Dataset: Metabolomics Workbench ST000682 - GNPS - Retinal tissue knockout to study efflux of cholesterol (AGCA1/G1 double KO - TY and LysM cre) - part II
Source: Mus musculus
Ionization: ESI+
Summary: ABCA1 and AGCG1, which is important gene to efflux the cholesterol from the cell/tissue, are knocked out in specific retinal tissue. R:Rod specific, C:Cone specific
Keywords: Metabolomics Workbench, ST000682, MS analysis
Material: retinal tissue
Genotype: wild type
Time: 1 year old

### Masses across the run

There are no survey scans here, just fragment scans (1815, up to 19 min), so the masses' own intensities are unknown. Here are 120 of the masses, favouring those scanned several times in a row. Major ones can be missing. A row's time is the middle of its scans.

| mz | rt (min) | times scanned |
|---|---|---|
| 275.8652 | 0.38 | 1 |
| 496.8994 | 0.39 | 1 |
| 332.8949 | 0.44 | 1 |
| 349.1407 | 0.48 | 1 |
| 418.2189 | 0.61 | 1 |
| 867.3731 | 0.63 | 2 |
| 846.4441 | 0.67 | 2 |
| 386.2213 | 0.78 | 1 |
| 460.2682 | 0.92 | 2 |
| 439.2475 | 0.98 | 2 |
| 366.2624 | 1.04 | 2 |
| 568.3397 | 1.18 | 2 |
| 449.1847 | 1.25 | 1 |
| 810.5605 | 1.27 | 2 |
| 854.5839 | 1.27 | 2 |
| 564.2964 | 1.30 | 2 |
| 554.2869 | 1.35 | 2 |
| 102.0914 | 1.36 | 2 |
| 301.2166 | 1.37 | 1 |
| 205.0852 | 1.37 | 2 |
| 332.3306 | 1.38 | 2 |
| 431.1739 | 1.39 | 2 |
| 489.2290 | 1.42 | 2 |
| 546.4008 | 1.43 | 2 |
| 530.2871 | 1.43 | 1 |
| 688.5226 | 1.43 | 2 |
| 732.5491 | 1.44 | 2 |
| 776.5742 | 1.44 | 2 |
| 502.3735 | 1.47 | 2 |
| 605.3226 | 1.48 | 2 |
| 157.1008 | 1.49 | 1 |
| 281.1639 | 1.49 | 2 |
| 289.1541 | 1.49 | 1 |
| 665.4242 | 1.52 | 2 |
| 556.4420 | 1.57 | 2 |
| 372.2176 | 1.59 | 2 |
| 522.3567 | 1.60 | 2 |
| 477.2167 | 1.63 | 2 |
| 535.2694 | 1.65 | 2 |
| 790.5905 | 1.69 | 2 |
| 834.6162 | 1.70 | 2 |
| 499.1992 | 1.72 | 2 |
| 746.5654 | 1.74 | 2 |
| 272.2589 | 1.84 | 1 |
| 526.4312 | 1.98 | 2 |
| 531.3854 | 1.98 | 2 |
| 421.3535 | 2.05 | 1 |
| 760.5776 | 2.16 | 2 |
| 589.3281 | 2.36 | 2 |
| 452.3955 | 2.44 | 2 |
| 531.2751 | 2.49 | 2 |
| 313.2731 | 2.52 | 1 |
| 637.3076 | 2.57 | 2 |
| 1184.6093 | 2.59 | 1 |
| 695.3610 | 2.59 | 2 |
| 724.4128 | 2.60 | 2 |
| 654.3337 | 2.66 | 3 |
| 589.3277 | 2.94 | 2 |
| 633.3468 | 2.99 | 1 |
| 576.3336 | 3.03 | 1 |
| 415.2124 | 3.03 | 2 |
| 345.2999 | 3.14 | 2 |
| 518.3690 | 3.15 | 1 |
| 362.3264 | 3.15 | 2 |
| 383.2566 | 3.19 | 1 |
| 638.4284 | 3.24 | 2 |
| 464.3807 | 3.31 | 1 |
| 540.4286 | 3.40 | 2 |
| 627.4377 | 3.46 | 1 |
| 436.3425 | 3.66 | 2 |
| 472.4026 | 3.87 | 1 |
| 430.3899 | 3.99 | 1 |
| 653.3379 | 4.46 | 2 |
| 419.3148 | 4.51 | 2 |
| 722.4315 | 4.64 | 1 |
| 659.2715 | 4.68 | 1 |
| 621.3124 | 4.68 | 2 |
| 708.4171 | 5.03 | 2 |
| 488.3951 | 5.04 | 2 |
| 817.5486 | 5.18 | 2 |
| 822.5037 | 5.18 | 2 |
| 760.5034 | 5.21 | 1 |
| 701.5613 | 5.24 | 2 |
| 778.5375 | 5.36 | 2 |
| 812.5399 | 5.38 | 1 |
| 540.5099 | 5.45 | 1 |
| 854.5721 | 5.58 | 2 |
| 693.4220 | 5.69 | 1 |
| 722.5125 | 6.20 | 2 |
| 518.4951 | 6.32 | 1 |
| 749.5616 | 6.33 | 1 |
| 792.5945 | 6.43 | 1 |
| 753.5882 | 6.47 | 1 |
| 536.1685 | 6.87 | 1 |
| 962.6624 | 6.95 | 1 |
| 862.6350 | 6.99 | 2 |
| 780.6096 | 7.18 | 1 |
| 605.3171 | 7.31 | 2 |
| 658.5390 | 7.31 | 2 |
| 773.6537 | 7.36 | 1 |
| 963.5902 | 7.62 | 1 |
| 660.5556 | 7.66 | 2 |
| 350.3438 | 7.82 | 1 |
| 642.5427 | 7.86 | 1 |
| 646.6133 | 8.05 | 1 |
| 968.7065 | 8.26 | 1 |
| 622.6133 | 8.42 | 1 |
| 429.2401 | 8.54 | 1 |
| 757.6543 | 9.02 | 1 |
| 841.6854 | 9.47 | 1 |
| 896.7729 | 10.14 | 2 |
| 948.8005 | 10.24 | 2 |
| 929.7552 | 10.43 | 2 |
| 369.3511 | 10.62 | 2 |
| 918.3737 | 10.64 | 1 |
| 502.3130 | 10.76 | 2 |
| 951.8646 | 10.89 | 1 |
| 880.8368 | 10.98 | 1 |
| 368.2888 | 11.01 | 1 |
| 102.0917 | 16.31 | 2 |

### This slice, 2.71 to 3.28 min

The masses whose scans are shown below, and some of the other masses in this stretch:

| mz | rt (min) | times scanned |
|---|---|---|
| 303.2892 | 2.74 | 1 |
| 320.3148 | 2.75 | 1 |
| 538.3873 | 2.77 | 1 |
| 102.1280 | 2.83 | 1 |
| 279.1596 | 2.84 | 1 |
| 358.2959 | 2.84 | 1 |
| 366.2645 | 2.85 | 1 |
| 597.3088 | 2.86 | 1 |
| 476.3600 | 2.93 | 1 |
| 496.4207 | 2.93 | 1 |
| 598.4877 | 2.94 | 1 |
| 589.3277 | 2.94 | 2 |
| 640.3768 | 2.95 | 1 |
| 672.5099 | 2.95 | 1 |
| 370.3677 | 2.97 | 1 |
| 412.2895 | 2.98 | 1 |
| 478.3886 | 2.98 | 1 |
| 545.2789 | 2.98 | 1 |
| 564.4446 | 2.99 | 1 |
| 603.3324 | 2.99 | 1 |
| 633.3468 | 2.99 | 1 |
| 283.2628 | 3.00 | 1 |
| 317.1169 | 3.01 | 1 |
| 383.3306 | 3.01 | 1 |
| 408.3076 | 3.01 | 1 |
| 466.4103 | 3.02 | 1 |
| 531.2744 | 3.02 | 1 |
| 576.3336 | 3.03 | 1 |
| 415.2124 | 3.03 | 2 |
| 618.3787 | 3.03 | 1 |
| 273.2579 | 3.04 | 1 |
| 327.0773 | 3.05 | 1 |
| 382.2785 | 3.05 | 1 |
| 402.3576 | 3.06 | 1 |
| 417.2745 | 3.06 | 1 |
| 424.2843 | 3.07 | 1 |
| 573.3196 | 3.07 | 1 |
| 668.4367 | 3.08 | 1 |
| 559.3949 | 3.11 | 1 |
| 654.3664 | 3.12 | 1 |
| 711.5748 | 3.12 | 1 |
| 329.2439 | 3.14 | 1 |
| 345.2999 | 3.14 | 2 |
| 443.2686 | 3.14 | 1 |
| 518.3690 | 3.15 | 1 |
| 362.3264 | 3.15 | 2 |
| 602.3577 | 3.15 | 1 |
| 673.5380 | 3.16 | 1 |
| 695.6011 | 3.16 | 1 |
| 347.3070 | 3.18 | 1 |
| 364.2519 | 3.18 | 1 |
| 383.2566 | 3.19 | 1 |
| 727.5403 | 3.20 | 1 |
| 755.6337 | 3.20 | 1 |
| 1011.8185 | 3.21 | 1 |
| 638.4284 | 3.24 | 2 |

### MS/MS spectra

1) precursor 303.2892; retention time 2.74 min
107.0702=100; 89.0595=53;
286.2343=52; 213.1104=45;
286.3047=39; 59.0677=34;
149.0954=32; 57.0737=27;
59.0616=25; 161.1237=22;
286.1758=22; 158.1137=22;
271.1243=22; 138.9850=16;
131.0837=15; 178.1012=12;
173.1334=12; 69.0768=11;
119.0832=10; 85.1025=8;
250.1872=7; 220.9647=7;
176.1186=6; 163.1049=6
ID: The ion is C18H39O3+. Another ion of the same compound would help confirm this.

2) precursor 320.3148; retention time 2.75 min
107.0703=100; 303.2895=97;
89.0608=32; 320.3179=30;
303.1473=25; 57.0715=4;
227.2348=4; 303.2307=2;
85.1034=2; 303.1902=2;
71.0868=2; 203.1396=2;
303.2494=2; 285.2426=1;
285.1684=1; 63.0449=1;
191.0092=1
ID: Tentatively 2-(2-tetradecoxyethoxy)ethanol, CCCCCCCCCCCCCCOCCOCCO or a related isomer (C18H38O3, [M+NH4]+). Estimated probability 0.61.
Assigned peaks:
- 320.3179 C18H42NO3+ precursor
- 303.2895 C18H39O3+ loss of NH3
- 107.0703 C4H11O3+

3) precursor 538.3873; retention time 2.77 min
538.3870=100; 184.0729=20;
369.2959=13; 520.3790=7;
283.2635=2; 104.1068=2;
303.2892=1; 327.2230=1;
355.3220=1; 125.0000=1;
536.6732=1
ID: Lipid: LPC 19:0 (C27H56NO7P, [M+H]+).
Assigned peaks:
- 538.3870 C27H57NO7P+ precursor
- 520.3790 C27H55NO6P+ loss of H2O
- 355.3220 C22H43O3+
- 303.2892 C18H39O3+
- 283.2635 C18H35O2+
- 184.0729 C5H15NO4P+
- 104.1068 C5H14NO+

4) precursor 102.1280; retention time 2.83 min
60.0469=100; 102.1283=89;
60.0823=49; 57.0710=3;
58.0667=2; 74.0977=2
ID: Tentative composition C6H16N+. Some main peaks are unassigned, so the spectrum may be mixed.

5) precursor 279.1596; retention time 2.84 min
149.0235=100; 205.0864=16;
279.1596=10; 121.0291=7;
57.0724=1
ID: Tentatively Dibutyl phthalate, CCCCOC(=O)c1ccccc1C(=O)OCCCC or a related isomer (C16H22O4, [M+H]+). Estimated probability 0.52. Class: Benzene and substituted derivatives.
Chance of each structure for C16H22O4 [M+H]+:
- Dibutyl phthalate, CCCCOC(=O)c1ccccc1C(=O)OCCCC: 36%
- Butyl isobutyl phthalate, CCCCOC(=O)c1ccccc1C(=O)OCC(C)C: 8%
- Octyl hydrogen phthalate, CCCCCCCCOC(=O)c1ccccc1C(=O)O: 7%
- Diisobutyl phthalate, CC(C)COC(=O)c1ccccc1C(=O)OCC(C)C: 6%
- not listed: 43%
Assigned peaks:
- 279.1596 C16H23O4+ precursor
- 205.0864 C12H13O3+ loss of C4H10O
- 149.0235 C8H5O3+
- 121.0291 C7H5O2+

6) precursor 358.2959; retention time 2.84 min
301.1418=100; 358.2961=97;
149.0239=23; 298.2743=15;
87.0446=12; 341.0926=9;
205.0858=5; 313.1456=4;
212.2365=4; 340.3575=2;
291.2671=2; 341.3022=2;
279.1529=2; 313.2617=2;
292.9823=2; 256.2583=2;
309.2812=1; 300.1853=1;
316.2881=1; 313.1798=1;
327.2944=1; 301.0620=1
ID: The ion is C20H40NO4+. A better scan would help confirm this.

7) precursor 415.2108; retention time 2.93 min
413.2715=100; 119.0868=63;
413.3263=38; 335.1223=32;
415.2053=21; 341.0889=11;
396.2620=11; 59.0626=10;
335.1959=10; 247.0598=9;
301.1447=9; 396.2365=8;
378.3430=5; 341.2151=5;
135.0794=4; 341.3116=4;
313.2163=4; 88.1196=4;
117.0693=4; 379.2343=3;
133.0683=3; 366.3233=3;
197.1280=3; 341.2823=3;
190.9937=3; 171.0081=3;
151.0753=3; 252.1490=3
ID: Tentative composition C22H32NaO6+. Some main peaks are unassigned, so the spectrum may be mixed.

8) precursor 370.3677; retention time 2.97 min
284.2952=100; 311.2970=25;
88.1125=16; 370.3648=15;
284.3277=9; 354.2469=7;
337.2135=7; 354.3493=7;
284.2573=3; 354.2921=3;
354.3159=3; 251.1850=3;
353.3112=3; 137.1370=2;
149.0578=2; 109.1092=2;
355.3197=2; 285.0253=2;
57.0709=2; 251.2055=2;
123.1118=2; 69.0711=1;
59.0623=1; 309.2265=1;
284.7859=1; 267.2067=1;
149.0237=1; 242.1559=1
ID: The ion is C23H48NO2+. Estimated probability 0.91.
Assigned peaks:
- 370.3648 C23H48NO2+ precursor
- 311.2970 C20H39O2+ loss of C3H9N
- 284.2952 C18H38NO+ loss of C5H10O
- 88.1125 C5H14N+

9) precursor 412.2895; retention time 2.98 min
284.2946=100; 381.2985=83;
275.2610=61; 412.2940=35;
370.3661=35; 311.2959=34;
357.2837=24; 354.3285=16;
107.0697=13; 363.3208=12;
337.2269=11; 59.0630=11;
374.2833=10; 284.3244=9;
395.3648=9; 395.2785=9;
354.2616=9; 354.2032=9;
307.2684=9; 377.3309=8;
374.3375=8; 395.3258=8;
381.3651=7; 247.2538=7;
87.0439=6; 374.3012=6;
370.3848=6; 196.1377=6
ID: Fragments with one fitting formula: 107.0697 C4H11O3+, 87.0439 C4H7O2+.

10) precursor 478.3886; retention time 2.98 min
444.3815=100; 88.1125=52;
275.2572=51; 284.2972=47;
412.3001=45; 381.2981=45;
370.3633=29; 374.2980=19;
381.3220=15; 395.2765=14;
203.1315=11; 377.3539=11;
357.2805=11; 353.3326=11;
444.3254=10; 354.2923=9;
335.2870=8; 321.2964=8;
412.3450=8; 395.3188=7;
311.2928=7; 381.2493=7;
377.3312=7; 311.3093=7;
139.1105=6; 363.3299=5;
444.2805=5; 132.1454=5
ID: Tentative composition C29H52NO4+. A better scan would help confirm this. Estimated probability 0.79.
Assigned peaks:
- 412.3450 C24H46NO4+ loss of C5H6
- 381.2981 C23H41O4+ loss of C6H11N
- 374.2980 C28H38+•
- 311.2928 C20H39O2+
- 284.2972 C18H38NO+
- 275.2572 C16H35O3+
- 203.1315 C13H17NO+•
- 88.1125 C5H14N+

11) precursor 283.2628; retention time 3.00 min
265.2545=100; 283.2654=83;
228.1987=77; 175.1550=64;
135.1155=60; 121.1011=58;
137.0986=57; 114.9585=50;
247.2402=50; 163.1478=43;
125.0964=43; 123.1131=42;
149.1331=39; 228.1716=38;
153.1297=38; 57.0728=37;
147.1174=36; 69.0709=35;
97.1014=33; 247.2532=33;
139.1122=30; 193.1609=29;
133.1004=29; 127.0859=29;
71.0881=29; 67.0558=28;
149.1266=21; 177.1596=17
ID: The ion is C18H35O2+.

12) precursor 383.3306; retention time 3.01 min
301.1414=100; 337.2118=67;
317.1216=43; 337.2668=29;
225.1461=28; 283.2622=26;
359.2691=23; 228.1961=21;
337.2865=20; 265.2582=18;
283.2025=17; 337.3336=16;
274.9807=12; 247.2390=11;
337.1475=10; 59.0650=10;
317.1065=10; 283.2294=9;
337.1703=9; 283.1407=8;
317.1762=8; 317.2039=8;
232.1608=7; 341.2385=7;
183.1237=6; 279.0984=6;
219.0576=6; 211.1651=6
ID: Mass differences fit C2H6O to 337.2865.

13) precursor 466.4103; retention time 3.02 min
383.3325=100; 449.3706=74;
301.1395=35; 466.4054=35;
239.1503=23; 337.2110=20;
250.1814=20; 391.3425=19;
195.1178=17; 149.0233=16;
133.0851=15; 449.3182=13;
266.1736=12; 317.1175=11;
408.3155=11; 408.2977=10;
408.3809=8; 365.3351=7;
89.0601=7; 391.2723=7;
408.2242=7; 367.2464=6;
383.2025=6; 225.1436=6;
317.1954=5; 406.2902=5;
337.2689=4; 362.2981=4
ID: Tentative composition C25H56NO6+. The call may need more than this one scan.

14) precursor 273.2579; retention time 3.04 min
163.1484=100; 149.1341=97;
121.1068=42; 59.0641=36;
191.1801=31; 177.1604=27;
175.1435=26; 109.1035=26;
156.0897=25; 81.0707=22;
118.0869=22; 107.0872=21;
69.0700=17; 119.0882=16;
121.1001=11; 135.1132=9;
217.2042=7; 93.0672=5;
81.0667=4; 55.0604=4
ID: The ion is C20H33+.

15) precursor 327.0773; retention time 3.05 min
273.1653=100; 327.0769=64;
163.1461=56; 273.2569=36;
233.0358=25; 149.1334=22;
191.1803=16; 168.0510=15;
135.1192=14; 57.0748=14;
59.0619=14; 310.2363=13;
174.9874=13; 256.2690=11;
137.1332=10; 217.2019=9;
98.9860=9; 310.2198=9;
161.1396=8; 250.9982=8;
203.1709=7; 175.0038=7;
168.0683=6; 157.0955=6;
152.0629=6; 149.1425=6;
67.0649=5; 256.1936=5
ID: No annotation.

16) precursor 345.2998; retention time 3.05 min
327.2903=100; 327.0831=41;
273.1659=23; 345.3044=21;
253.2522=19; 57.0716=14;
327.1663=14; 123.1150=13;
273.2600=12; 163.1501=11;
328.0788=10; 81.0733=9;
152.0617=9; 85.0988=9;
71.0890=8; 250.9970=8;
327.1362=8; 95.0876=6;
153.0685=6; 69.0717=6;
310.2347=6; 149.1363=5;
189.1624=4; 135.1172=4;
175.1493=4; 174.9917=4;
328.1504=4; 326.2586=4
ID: Likely the lipid MG 17:0 (C20H40O4, [M+H]+). Estimated probability 0.75.
Assigned peaks:
- 345.3044 C20H41O4+ precursor
- 327.2903 C20H39O3+ loss of H2O
- 273.2600 C20H33+
- 253.2522 C17H33O+ loss of C3H8O3
- 175.1493 C13H19+
- 135.1172 C10H15+

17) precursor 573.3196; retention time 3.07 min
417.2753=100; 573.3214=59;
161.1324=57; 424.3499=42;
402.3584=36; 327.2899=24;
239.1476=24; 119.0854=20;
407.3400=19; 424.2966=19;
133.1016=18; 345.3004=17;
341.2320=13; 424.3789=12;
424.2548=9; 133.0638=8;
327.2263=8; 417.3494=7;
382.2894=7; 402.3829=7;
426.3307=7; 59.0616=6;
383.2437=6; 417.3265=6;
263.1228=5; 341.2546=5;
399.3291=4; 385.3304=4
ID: Fragments with one fitting formula: 161.1324 C12H17+, 133.1016 C10H13+, 119.0854 C9H11+, 59.0616 C2H7N2+.

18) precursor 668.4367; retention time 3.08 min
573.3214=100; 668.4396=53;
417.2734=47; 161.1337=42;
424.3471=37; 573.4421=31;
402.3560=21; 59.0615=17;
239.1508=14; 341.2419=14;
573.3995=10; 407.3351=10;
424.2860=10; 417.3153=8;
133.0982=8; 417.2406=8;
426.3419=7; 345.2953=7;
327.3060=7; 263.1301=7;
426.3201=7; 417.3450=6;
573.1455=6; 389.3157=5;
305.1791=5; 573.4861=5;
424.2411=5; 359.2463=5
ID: Fragments with one fitting formula: 161.1337 C12H17+, 59.0615 C2H7N2+.

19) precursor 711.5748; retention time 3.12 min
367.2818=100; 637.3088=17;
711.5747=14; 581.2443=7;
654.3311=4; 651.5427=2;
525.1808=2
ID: Appears at about the same time as scan 16, and together they fit one molecule, C20H40O4, as [M+H]+ there and [2M+Na]+ here. Likely the lipid MG 17:0 (C20H40O4, [2M+Na]+). Another ion of the same compound would help confirm this. Estimated probability 0.77.
Assigned peaks:
- 711.5747 C40H80NaO8+ precursor
- 367.2818 C20H40NaO4+

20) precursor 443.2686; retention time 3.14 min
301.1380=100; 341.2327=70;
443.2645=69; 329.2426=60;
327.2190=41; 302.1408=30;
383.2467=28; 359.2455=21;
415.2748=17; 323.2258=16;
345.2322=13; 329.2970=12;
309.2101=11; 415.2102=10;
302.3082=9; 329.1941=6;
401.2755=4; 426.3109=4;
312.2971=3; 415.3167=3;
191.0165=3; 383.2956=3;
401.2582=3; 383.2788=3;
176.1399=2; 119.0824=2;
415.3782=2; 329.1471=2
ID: Mass differences fit CO to 415.2748, C2H4O2 to 383.2467.

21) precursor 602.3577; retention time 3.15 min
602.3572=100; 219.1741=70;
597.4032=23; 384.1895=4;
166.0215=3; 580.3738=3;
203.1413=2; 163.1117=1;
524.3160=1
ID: [M+Na]+ of C34H49N3O5, probably Cn1c(=O)n(Cc2cc(C(C)(C)C)c(O)c(C(C)(C)C)c2)c(=O)n(Cc2cc(C(C)(C)C)c(O)c(C(C)(C)C)c2)c1=O. Estimated probability 0.77. Class: Benzene and substituted derivatives.
Chance of each structure for C34H49N3O5 [M+Na]+:
- Cn1c(=O)n(Cc2cc(C(C)(C)C)c(O)c(C(C)(C)C)c2)c(=O)n(Cc2cc(C(C)(C)C)c(O)c(C(C)(C)C)c2)c1=O: 77%
- not listed: 23%
Assigned peaks:
- 602.3572 C34H49N3NaO5+ precursor
- 219.1741 C15H23O+ (piece *Cc1cc(C(C)(C)C)c(O)c(C(C)(C)C)c1)
- 166.0215 C4H5N3NaO3+

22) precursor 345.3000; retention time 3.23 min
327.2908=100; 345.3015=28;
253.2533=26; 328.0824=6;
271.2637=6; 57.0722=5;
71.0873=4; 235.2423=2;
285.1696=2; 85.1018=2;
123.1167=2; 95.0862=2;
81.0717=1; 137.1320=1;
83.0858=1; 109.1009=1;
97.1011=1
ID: The ion is C20H41O4+. Estimated probability 1.00. Class: Glycerolipids.
Assigned peaks:
- 345.3015 C20H41O4+ precursor
- 327.2908 C20H39O3+ loss of H2O
- 271.2637 C17H35O2+ loss of C3H6O2
- 253.2533 C17H33O+ loss of C3H8O3

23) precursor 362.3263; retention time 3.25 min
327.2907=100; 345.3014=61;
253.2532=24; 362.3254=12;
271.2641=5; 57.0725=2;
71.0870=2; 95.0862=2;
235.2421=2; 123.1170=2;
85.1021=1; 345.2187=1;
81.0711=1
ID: This mass peaks at the same time as that of scan 16, and the two masses fit one molecule, C20H40O4, as [M+H]+ there and [M+NH4]+ here. Likely the lipid MG 17:0 (C20H40O4, [M+NH4]+). Estimated probability 0.83.
Assigned peaks:
- 362.3254 C20H44NO4+ precursor
- 345.3014 C20H41O4+ loss of NH3
- 327.2907 C20H39O3+ loss of H2O + NH3
- 271.2641 C17H35O2+ loss of C3H9NO2
- 253.2532 C17H33O+

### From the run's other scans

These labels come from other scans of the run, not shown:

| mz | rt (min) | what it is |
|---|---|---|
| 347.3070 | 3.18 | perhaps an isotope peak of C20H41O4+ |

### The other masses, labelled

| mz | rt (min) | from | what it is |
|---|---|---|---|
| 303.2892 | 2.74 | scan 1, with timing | probably [M+H]+ of the molecule that gives 320.3148 (tentatively 2-(2-tetradecoxyethoxy)ethanol or an isomer), usually a lab contaminant |
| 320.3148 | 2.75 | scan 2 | tentatively 2-(2-tetradecoxyethoxy)ethanol or an isomer, C18H38O3 [M+NH4]+, usually a lab contaminant |
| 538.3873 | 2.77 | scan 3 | LPC 19:0, C27H56NO7P [M+H]+ |
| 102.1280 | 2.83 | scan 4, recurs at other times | tentatively C6H16N+ (the spectrum may be mixed) (perhaps background, or a peak's tail) |
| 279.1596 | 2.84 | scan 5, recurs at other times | tentatively Dibutyl phthalate or an isomer, C16H22O4 [M+H]+, usually a lab contaminant (perhaps background, or a peak's tail) |
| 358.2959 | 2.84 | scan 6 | probably C20H40NO4+ |
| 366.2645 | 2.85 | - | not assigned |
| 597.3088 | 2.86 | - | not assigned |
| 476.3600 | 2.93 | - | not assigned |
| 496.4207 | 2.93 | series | probably an ethoxylated polymer, one of a series with steps of C2H4O |
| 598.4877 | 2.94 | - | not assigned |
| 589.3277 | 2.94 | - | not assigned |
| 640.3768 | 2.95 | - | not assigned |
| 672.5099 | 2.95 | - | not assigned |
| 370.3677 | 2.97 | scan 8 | C23H48NO2+ |
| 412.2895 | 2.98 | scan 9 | not assigned |
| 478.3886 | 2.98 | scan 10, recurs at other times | tentatively C29H52NO4+ (perhaps background, or a peak's tail) |
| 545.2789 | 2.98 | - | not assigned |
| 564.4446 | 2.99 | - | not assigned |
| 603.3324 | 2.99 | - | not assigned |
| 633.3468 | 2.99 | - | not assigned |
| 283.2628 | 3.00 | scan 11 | probably C18H35O2+ |
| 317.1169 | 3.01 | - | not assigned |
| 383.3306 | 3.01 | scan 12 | not assigned |
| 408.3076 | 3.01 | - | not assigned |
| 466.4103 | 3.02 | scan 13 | tentatively C25H56NO6+ |
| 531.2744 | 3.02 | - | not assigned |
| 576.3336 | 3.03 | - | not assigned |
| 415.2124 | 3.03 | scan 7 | tentatively C22H32NaO6+ (the spectrum may be mixed) |
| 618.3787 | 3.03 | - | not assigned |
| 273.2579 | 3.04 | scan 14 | probably C20H33+ |
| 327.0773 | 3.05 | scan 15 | not assigned |
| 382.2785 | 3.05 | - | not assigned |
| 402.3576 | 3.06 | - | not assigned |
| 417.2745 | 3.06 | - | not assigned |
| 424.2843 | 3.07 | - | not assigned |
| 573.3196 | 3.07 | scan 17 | not assigned |
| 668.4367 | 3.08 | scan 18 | not assigned |
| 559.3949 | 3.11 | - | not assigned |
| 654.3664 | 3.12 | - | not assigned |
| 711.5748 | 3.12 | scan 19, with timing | probably [2M+Na]+ of the molecule that gives 345.2999 (likely MG 17:0) |
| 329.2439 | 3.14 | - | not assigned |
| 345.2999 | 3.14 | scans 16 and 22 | likely MG 17:0, C20H40O4 [M+H]+ |
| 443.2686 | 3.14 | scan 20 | not assigned |
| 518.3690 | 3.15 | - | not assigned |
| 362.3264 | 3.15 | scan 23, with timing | probably [M+NH4]+ of the molecule that gives 345.2999 (likely MG 17:0) |
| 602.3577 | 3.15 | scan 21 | likely Cn1c(=O)n(Cc2cc(C(C)(C)C)c(O)c(C(C)(C)C)c2)c(=O)n(Cc2cc(C(C)(C)C)c(O)c(C(C)(C)C)c2)c1=O, C34H49N3O5 [M+Na]+, usually a lab contaminant |
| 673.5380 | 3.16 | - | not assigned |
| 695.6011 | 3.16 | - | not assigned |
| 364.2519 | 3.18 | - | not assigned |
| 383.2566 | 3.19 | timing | probably [M+K]+ of the molecule that gives 345.2999 (likely MG 17:0) |
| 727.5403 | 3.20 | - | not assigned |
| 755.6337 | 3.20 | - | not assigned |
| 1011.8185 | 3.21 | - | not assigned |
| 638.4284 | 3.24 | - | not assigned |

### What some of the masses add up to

- At 2.75 min, 2 masses probably come from one molecule, tentatively 2-(2-tetradecoxyethoxy)ethanol or an isomer (C18H38O3), usually a lab contaminant: 320.3148 [M+NH4]+ and 303.2892 [M+H]+.
- At 3.14 min, 4 masses probably come from one molecule, likely MG 17:0 (C20H40O4): 345.2999 [M+H]+, 362.3264 [M+NH4]+, 383.2566 [M+K]+ and 711.5748 [2M+Na]+.